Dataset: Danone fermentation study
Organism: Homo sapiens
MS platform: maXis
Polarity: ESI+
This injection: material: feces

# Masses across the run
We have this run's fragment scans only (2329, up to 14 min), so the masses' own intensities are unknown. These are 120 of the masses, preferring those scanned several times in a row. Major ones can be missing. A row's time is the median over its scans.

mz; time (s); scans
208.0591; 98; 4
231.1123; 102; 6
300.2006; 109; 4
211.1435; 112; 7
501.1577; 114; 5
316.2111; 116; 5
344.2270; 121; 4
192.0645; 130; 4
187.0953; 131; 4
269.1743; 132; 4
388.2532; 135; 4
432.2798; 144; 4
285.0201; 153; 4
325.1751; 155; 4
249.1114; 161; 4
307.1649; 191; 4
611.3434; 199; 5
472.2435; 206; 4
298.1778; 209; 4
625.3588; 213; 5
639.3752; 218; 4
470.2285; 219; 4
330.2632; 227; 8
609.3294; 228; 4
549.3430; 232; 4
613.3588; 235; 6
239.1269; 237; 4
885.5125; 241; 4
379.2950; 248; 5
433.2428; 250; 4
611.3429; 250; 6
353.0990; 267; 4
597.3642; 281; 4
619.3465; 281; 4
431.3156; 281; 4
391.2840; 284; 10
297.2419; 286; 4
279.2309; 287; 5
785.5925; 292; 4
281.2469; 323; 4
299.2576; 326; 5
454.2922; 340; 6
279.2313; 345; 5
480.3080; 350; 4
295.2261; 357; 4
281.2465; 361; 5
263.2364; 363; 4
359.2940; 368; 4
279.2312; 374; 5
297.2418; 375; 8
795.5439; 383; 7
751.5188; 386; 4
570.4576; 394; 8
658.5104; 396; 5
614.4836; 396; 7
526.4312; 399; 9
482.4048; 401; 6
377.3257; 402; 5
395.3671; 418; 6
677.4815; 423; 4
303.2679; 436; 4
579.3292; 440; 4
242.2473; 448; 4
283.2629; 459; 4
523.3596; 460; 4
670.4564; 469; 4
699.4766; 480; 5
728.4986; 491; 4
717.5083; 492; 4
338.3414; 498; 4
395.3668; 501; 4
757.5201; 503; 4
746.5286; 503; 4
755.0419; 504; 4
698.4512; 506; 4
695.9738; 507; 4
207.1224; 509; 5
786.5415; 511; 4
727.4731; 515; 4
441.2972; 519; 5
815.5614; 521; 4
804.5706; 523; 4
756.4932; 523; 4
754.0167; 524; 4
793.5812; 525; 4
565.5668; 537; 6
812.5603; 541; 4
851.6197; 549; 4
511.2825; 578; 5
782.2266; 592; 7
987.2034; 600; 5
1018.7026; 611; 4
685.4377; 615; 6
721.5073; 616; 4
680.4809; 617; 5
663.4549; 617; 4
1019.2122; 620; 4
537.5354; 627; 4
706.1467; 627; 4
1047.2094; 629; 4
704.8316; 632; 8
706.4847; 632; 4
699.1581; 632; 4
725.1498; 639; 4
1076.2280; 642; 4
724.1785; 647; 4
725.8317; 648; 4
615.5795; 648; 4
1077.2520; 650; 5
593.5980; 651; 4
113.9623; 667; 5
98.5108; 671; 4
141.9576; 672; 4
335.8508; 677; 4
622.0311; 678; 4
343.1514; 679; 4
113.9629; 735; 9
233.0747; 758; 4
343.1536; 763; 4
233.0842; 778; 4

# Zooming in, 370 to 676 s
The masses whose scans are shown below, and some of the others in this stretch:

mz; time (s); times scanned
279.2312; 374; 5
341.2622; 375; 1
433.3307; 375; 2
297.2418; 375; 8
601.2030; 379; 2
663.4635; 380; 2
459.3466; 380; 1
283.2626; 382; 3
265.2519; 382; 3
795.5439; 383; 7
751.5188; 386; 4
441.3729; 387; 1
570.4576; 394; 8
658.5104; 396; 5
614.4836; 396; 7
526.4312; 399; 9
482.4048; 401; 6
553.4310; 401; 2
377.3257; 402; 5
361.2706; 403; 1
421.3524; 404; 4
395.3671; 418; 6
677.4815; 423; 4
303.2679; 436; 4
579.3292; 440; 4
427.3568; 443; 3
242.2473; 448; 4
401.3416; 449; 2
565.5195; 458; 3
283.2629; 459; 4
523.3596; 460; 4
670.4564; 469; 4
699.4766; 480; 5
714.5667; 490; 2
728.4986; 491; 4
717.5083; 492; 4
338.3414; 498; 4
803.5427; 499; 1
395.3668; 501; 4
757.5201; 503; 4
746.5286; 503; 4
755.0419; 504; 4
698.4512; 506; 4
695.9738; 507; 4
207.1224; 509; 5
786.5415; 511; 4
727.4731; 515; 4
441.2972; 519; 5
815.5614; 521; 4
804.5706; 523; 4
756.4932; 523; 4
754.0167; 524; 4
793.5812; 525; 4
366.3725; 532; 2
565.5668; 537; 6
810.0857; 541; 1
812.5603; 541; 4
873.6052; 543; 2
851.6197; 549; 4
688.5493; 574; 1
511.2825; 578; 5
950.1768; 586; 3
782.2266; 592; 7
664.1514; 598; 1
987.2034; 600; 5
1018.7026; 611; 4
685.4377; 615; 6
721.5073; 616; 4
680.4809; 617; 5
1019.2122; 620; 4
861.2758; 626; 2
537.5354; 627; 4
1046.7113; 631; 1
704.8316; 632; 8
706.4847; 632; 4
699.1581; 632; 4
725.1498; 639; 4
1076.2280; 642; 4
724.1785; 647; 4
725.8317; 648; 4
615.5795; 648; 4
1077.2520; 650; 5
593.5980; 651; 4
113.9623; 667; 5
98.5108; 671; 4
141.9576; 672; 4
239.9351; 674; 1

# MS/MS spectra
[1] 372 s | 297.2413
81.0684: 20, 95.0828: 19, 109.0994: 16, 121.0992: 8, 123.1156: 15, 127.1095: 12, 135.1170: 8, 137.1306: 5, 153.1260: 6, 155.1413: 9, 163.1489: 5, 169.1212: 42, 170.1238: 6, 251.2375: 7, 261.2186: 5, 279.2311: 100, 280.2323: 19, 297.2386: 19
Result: Composition C18H33O3+; not identified further. A better scan would help confirm this.

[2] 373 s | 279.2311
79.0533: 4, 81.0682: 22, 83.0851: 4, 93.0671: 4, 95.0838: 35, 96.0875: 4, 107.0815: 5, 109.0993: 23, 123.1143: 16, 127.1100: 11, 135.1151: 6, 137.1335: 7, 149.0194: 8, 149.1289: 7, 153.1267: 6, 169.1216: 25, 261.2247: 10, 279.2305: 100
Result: Composition C18H31O2+; not identified further. A better scan would help confirm this.

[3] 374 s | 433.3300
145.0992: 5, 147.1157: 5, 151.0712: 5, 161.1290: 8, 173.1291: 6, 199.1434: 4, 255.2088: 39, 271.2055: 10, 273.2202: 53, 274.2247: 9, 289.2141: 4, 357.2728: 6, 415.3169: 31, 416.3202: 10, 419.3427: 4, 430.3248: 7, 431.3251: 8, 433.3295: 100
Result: Composition C27H45O4+; not identified further. A better scan would help confirm this.
Ranked candidates for C27H44O4 [M+H]+: CC1COC(C2(O)OC3CC4C5CCC6CC(O)CCC6(C)C5CCC4(C)C3C2C)C1 (0.13); CC1COC2(OC3CC4C5CCC6CC(O)CCC6(C)C5CCC4(C)C3C2C)C1CO (0.10); Barbourgenin, CC1C2C(CC3C4CCC5CC(O)CCC5(C)C4CCC32C)OC12CCC(CO)CO2 (0.04); CC1COC2(OC3CC4C5CCC6CC(O)CCC6(C)C5CCC4(C)C3C2C)C(O)C1 (0.04); none of these (0.69)
Peaks: 433.3295 = precursor; 415.3169 = C27H43O3+ (H2O lost); 289.2141 = C19H29O2+; 273.2202 = C19H29O+; 255.2088 = C19H27+; 147.1157 = C11H15+; 145.0992 = C11H13+

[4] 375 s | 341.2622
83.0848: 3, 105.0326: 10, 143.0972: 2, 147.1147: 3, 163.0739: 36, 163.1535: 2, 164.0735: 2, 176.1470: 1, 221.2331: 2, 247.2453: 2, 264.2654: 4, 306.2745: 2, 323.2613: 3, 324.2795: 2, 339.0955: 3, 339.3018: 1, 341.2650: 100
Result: Fragments with one fitting formula: 163.1535 C6H19N4O+, 83.0848 C6H11+.

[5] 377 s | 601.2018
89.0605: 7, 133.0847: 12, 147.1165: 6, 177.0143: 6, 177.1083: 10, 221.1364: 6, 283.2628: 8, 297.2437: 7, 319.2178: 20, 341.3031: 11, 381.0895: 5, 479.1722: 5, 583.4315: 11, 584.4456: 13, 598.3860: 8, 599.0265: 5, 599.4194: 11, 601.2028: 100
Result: Tentative composition C32H34NaO10+. A better scan would help confirm this.

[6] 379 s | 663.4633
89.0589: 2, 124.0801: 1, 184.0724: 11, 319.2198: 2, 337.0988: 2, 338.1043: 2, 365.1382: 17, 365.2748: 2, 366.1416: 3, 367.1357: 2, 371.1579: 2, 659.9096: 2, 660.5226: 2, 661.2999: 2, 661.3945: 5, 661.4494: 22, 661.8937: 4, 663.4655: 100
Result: Fragments with one fitting formula: 89.0589 C4H9O2+.

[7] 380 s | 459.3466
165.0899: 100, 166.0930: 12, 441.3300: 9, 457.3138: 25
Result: Tentative composition C29H47O4+.
Peaks: 165.0899 = C10H13O2+

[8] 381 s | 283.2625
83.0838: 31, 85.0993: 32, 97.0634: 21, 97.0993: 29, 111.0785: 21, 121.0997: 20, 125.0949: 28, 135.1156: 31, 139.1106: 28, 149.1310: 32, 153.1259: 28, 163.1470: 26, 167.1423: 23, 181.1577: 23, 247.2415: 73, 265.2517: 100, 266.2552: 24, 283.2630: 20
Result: Composition C18H35O2+; not identified further.
Peaks: 283.2630 = precursor; 265.2517 = C18H33O+ (H2O lost); 181.1577 = C12H21O+; 167.1423 = C11H19O+; 153.1259 = C10H17O+; 149.1310 = C11H17+; 139.1106 = C9H15O+; 135.1156 = C10H15+; 125.0949 = C8H13O+; 121.0997 = C9H13+; 97.0634 = C6H9O+

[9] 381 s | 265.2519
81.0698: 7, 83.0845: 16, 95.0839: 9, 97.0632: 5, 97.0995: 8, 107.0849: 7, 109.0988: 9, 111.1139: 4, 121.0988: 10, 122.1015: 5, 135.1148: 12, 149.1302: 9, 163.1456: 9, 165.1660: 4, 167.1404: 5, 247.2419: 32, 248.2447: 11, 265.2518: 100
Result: Composition C18H33O+; not identified further. A better scan would help confirm this.

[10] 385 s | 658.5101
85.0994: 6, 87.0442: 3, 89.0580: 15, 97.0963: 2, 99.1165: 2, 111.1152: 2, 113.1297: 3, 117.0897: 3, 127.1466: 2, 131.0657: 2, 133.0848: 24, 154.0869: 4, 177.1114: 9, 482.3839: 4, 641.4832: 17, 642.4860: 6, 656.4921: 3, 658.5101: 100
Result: Fragments with one fitting formula: 133.0848 C6H13O3+, 127.1466 C9H19+, 99.1165 C7H15+. Possible markers: 133.0848 (polyethylene glycol unit).

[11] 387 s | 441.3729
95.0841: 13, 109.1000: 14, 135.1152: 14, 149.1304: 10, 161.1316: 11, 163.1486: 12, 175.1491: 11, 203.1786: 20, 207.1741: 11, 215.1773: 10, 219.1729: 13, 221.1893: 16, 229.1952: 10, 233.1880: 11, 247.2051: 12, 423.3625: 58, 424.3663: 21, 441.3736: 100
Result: Fragments with one fitting formula: 161.1316 C12H17+, 135.1152 C10H15+, 109.1000 C8H13+, 95.0841 C7H11+.

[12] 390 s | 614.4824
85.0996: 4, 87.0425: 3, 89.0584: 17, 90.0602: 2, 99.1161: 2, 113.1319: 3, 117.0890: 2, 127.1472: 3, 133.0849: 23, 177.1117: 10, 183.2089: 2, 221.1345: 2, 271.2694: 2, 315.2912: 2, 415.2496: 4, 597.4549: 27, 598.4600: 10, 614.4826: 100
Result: Tentatively CCCCCCCCCCCCCOCCOCCOCCOCCOCCOCCOCCOCCOCCO or a related isomer (C31H64O10, [M+NH4]+). Class: Organooxygen compounds.
Ranked candidates for C31H64O10 [M+NH4]+: CCCCCCCCCCCCCOCCOCCOCCOCCOCCOCCOCCOCCOCCO (0.37); CC(C)CCCCCCCCCCOCCOCCOCCOCCOCCOCCOCCOCCOCCO (0.06); CCCCCCCCCCC(C)COCCOCCOCCOCCOCCOCCOCCOCCOCCO (0.04); none of these (0.53)
Peaks: 614.4826 = precursor; 597.4549 = C31H65O10+ (NH3 lost); 415.2496 = C18H39O10+; 183.2089 = C13H27+; 177.1117 = C8H17O4+; 133.0849 = C6H13O3+; 127.1472 = C9H19+; 113.1319 = C8H17+; 99.1161 = C7H15+; 89.0584 = C4H9O2+; 87.0425 = C4H7O2+; 85.0996 = C6H13+

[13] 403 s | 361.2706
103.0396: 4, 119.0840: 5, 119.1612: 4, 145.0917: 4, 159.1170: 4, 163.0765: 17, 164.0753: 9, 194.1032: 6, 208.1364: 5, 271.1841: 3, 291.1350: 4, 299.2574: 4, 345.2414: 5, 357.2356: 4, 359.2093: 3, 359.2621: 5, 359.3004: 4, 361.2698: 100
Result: Fragments with one fitting formula: 119.0840 C9H11+.

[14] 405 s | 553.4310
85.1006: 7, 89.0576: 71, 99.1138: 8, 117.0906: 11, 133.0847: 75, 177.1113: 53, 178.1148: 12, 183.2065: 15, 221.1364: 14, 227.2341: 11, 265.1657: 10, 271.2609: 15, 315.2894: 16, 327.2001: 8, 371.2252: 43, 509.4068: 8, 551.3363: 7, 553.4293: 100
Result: Ion C29H61O9+, likely [M+H]+ of C29H60O9; structure open. Class: Organooxygen compounds.
Ranked candidates for C29H60O9 [M+H]+: CCCCCCCCCCCCCOCCOCCOCCOCCOCCOCCOCCOCCO (0.36); CC(C)CCCCCCCCCCOCCOCCOCCOCCOCCOCCOCCOCCO (0.05); none of these (0.59)
Peaks: 553.4293 = precursor; 371.2252 = C16H35O9+; 327.2001 = C14H31O8+; 271.2609 = C17H35O2+; 221.1364 = C10H21O5+; 177.1113 = C8H17O4+; 133.0847 = C6H13O3+; 117.0906 = C6H13O2+; 85.1006 = C6H13+

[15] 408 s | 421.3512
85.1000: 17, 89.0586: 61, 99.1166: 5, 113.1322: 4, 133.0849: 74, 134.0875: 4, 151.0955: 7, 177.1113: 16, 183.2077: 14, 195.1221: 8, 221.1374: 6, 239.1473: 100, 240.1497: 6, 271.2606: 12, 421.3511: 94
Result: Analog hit: Laureth-5 | CCCCCCCCCCCCOCCOCCOCCOCCOCCO | [M+H]+ | delta +14.0157 | +CH2. So [M+H]+ of C23H48O6. Most simply one more CH2 (methylated form or homolog), position undetermined. The scaffold is a hypothesis.
Peaks: 421.3511 = precursor; 239.1473 = C10H23O6+; 195.1221 = C8H19O5+; 151.0955 = C6H15O4+; 113.1322 = C8H17+; 99.1166 = C7H15+; 85.1000 = C6H13+

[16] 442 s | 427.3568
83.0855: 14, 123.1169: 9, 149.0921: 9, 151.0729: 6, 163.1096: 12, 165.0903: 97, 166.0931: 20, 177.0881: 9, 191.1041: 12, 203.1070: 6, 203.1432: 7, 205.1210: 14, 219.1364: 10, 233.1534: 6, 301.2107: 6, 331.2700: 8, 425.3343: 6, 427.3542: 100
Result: Ion C29H47O2+, likely [M+H]+ of C29H46O2; structure open. Class: Prenol lipids.
Ranked candidates for C29H46O2 [M+H]+: CC(C)=CCCC(C)=CCCC(C)CCCC1(C)CCc2c(C)c(O)c(C)c(C)c2O1 (0.31); C=CC(C(C)CCC=C(C)CCCC(C)C)C1(C)CCc2c(C)c(O)c(C)c(C)c2O1 (0.12); Cc1c(C)c2c(c(C)c1O)CCC(C)(CCCC(C)CC=CC(C)C=CCC(C)C)O2 (0.08); CC(C)=CCCC(C)CCCC(C)=CCCC1(C)CCc2c(C)c(O)c(C)c(C)c2O1 (in silico) (0.03); none of these (0.46)
Peaks: 427.3542 = precursor; 219.1364 = C14H19O2+; 205.1210 = C13H17O2+; 165.0903 = C10H13O2+; 163.1096 = C11H15O+; 83.0855 = C6H11+

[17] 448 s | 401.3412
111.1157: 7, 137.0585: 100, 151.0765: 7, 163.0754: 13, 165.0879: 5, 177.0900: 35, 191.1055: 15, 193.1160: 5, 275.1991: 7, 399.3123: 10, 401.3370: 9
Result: Composition C27H45O2+; not identified further. Class: Prenol lipids.
Peaks: 401.3370 = precursor; 275.1991 = C18H27O2+; 191.1055 = C12H15O2+; 177.0900 = C11H13O2+; 137.0585 = C8H9O2+; 111.1157 = C8H15+

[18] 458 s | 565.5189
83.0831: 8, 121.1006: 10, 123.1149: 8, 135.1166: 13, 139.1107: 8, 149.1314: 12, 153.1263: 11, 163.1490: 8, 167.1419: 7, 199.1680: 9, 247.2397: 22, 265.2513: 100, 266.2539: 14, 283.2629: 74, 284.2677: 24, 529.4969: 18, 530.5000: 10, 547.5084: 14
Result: Composition C36H69O4+; not identified further. Class: Fatty Acyls.
Peaks: 265.2513 = C18H33O+; 247.2397 = C18H31+; 199.1680 = C12H23O2+; 167.1419 = C11H19O+; 153.1263 = C10H17O+; 149.1314 = C11H17+; 139.1107 = C9H15O+; 135.1166 = C10H15+; 121.1006 = C9H13+

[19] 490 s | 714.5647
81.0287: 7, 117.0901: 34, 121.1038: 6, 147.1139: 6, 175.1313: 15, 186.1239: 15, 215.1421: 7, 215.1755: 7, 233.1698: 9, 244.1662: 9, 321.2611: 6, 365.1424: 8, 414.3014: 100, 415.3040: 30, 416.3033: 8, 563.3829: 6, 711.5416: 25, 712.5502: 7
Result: Tentative composition C44H76NO6+.

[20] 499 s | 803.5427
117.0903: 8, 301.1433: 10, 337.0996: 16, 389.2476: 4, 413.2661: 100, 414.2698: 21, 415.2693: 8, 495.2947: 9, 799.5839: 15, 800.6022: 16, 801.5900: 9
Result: Composition C48H76NaO8+; not identified further. Class: Steroids and steroid derivatives.
Peaks: 413.2661 = C26H37O4+; 389.2476 = C18H38NaO7+; 117.0903 = C6H13O2+

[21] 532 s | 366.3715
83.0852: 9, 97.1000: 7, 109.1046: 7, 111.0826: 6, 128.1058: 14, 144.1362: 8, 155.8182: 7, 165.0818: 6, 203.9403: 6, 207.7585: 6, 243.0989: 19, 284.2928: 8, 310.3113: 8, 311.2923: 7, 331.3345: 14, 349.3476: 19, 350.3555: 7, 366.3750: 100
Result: Composition C24H48NO+; not identified further. A better scan would help confirm this.

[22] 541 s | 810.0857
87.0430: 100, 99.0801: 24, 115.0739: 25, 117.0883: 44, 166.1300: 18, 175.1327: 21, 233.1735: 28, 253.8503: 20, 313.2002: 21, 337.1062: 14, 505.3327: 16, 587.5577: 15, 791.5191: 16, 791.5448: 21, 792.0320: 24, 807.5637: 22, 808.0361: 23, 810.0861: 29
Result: Fragments with one fitting formula: 99.0801 C6H11O+, 87.0430 C4H7O2+.

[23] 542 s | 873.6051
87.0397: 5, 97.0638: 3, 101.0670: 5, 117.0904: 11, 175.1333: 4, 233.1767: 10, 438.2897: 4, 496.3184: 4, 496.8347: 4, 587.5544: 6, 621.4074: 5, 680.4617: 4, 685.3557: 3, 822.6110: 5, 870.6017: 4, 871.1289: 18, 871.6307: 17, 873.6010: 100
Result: Fragments with one fitting formula: 117.0904 C6H13O2+, 97.0638 C6H9O+.

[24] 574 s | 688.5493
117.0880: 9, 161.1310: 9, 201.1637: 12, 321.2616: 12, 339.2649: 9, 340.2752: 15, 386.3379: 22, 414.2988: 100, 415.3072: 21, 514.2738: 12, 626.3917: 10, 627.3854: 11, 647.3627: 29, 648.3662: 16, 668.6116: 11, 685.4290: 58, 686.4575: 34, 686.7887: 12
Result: Composition C42H74NO6+; not identified further.

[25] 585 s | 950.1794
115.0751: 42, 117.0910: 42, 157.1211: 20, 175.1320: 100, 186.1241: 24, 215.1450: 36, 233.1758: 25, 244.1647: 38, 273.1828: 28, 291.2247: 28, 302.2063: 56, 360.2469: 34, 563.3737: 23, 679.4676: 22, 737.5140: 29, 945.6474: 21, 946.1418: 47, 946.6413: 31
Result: Fragments with one fitting formula: 157.1211 C9H17O2+, 115.0751 C6H11O2+.

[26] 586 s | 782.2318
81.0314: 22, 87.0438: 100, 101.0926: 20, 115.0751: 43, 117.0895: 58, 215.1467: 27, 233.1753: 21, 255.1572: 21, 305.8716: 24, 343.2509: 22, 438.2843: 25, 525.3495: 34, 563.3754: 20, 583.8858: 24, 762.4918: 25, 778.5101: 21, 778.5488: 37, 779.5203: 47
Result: Fragments with one fitting formula: 115.0751 C6H11O2+, 87.0438 C4H7O2+.

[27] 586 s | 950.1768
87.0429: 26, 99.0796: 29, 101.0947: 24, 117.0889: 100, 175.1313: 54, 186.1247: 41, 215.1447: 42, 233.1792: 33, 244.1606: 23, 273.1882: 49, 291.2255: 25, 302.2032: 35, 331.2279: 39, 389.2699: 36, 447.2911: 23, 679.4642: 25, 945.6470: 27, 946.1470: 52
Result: Fragments with one fitting formula: 99.0796 C6H11O+, 87.0429 C4H7O2+.

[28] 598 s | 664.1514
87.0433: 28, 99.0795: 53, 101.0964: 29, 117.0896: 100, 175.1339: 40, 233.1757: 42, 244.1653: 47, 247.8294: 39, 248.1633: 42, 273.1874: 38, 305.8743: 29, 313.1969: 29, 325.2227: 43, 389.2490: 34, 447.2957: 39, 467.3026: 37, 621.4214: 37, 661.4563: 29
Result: Fragments with one fitting formula: 99.0795 C6H11O+, 87.0433 C4H7O2+.

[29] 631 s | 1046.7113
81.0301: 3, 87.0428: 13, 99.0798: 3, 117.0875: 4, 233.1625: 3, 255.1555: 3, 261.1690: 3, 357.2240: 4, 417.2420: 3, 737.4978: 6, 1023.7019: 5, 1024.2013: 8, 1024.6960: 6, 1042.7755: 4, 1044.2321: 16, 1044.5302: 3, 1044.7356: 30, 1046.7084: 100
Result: Fragments with one fitting formula: 99.0798 C6H11O+, 87.0428 C4H7O2+.

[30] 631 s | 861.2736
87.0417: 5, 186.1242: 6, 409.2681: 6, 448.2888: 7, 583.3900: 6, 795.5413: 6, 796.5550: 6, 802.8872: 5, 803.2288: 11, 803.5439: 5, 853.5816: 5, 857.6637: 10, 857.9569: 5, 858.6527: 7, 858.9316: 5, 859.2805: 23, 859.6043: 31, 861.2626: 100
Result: Tentative composition C36H49N2O22+. This ion alone may not settle the call.

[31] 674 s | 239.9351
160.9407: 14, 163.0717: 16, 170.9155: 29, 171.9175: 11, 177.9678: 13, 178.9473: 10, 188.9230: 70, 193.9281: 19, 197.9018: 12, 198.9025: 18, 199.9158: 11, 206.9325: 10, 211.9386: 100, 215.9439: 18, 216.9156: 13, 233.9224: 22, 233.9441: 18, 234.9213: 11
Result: Reads as inorganic or metal-containing ion.

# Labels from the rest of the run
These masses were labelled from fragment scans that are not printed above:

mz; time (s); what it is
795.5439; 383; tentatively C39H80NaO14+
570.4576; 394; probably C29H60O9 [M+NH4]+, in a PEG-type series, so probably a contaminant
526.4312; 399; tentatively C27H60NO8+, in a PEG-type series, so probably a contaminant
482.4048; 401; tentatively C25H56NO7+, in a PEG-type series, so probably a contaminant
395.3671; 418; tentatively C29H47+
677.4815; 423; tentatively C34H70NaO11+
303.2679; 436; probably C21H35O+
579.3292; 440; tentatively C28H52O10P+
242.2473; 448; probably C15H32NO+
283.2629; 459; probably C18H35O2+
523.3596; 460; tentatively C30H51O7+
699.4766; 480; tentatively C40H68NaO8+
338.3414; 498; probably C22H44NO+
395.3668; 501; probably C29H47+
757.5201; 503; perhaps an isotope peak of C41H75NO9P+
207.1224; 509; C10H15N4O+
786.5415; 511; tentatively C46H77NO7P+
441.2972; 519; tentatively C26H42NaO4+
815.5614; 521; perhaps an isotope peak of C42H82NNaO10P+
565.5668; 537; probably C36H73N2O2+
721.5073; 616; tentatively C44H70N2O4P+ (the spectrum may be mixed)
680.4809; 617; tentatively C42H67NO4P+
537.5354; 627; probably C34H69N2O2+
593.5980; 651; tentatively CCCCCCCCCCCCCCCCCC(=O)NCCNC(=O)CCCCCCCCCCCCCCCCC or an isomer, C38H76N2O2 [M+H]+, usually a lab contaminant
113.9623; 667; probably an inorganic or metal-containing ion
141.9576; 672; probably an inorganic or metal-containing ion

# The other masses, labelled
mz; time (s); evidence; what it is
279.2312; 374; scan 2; probably C18H31O2+
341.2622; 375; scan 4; unknown
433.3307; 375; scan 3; probably C27H45O4+
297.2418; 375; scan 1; probably C18H33O3+
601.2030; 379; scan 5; tentatively C32H34NaO10+
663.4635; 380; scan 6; unknown
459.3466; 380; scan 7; tentatively C29H47O4+
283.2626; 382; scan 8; C18H35O2+
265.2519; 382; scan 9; probably C18H33O+
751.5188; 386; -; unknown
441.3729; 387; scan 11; unknown
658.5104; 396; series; likely a PEG-type polymer or detergent, in a series 44.026 Da apart in neutral mass
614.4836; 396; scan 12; tentatively CCCCCCCCCCCCCOCCOCCOCCOCCOCCOCCOCCOCCOCCO or an isomer, C31H64O10 [M+NH4]+, usually a lab contaminant
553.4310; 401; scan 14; probably C29H60O9 [M+H]+, in a PEG-type series, so probably a contaminant
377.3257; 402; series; likely a PEG-type polymer or detergent, in a series 44.026 Da apart in neutral mass
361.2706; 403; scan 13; unknown
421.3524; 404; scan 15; probably C23H48O6 [M+H]+, in a PEG-type series, so probably a contaminant
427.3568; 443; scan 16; probably C29H46O2 [M+H]+
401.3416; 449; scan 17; C27H45O2+
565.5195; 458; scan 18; C36H69O4+
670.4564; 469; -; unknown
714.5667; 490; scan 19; tentatively C44H76NO6+
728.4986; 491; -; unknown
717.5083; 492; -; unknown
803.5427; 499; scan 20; C48H76NaO8+
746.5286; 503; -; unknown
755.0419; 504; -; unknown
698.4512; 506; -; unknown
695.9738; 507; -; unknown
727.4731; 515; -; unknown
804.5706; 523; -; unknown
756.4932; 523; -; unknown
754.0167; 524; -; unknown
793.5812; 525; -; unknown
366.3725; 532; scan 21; probably C24H48NO+
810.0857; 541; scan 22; unknown
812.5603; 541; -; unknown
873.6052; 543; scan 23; unknown
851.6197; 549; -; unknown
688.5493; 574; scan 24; probably C42H74NO6+
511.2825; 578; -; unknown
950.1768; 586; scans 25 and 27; unknown
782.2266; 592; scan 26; unknown
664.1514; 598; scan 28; unknown
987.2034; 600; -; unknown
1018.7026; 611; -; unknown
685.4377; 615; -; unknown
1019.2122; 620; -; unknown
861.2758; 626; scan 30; tentatively C36H49N2O22+
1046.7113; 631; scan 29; unknown
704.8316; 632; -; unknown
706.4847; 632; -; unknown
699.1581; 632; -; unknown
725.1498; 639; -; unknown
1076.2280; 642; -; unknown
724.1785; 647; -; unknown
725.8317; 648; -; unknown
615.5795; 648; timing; probably [M+Na]+ of the molecule that gives 593.5980 (C38H76N2O2), usually a lab contaminant
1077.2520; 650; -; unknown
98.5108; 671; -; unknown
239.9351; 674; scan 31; probably an inorganic or metal-containing ion

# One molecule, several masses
- At 651 s, 2 masses probably come from one molecule, tentatively CCCCCCCCCCCCCCCCCC(=O)NCCNC(=O)CCCCCCCCCCCCCCCCC or an isomer (C38H76N2O2), usually a lab contaminant: 593.5980 [M+H]+ and 615.5795 [M+Na]+.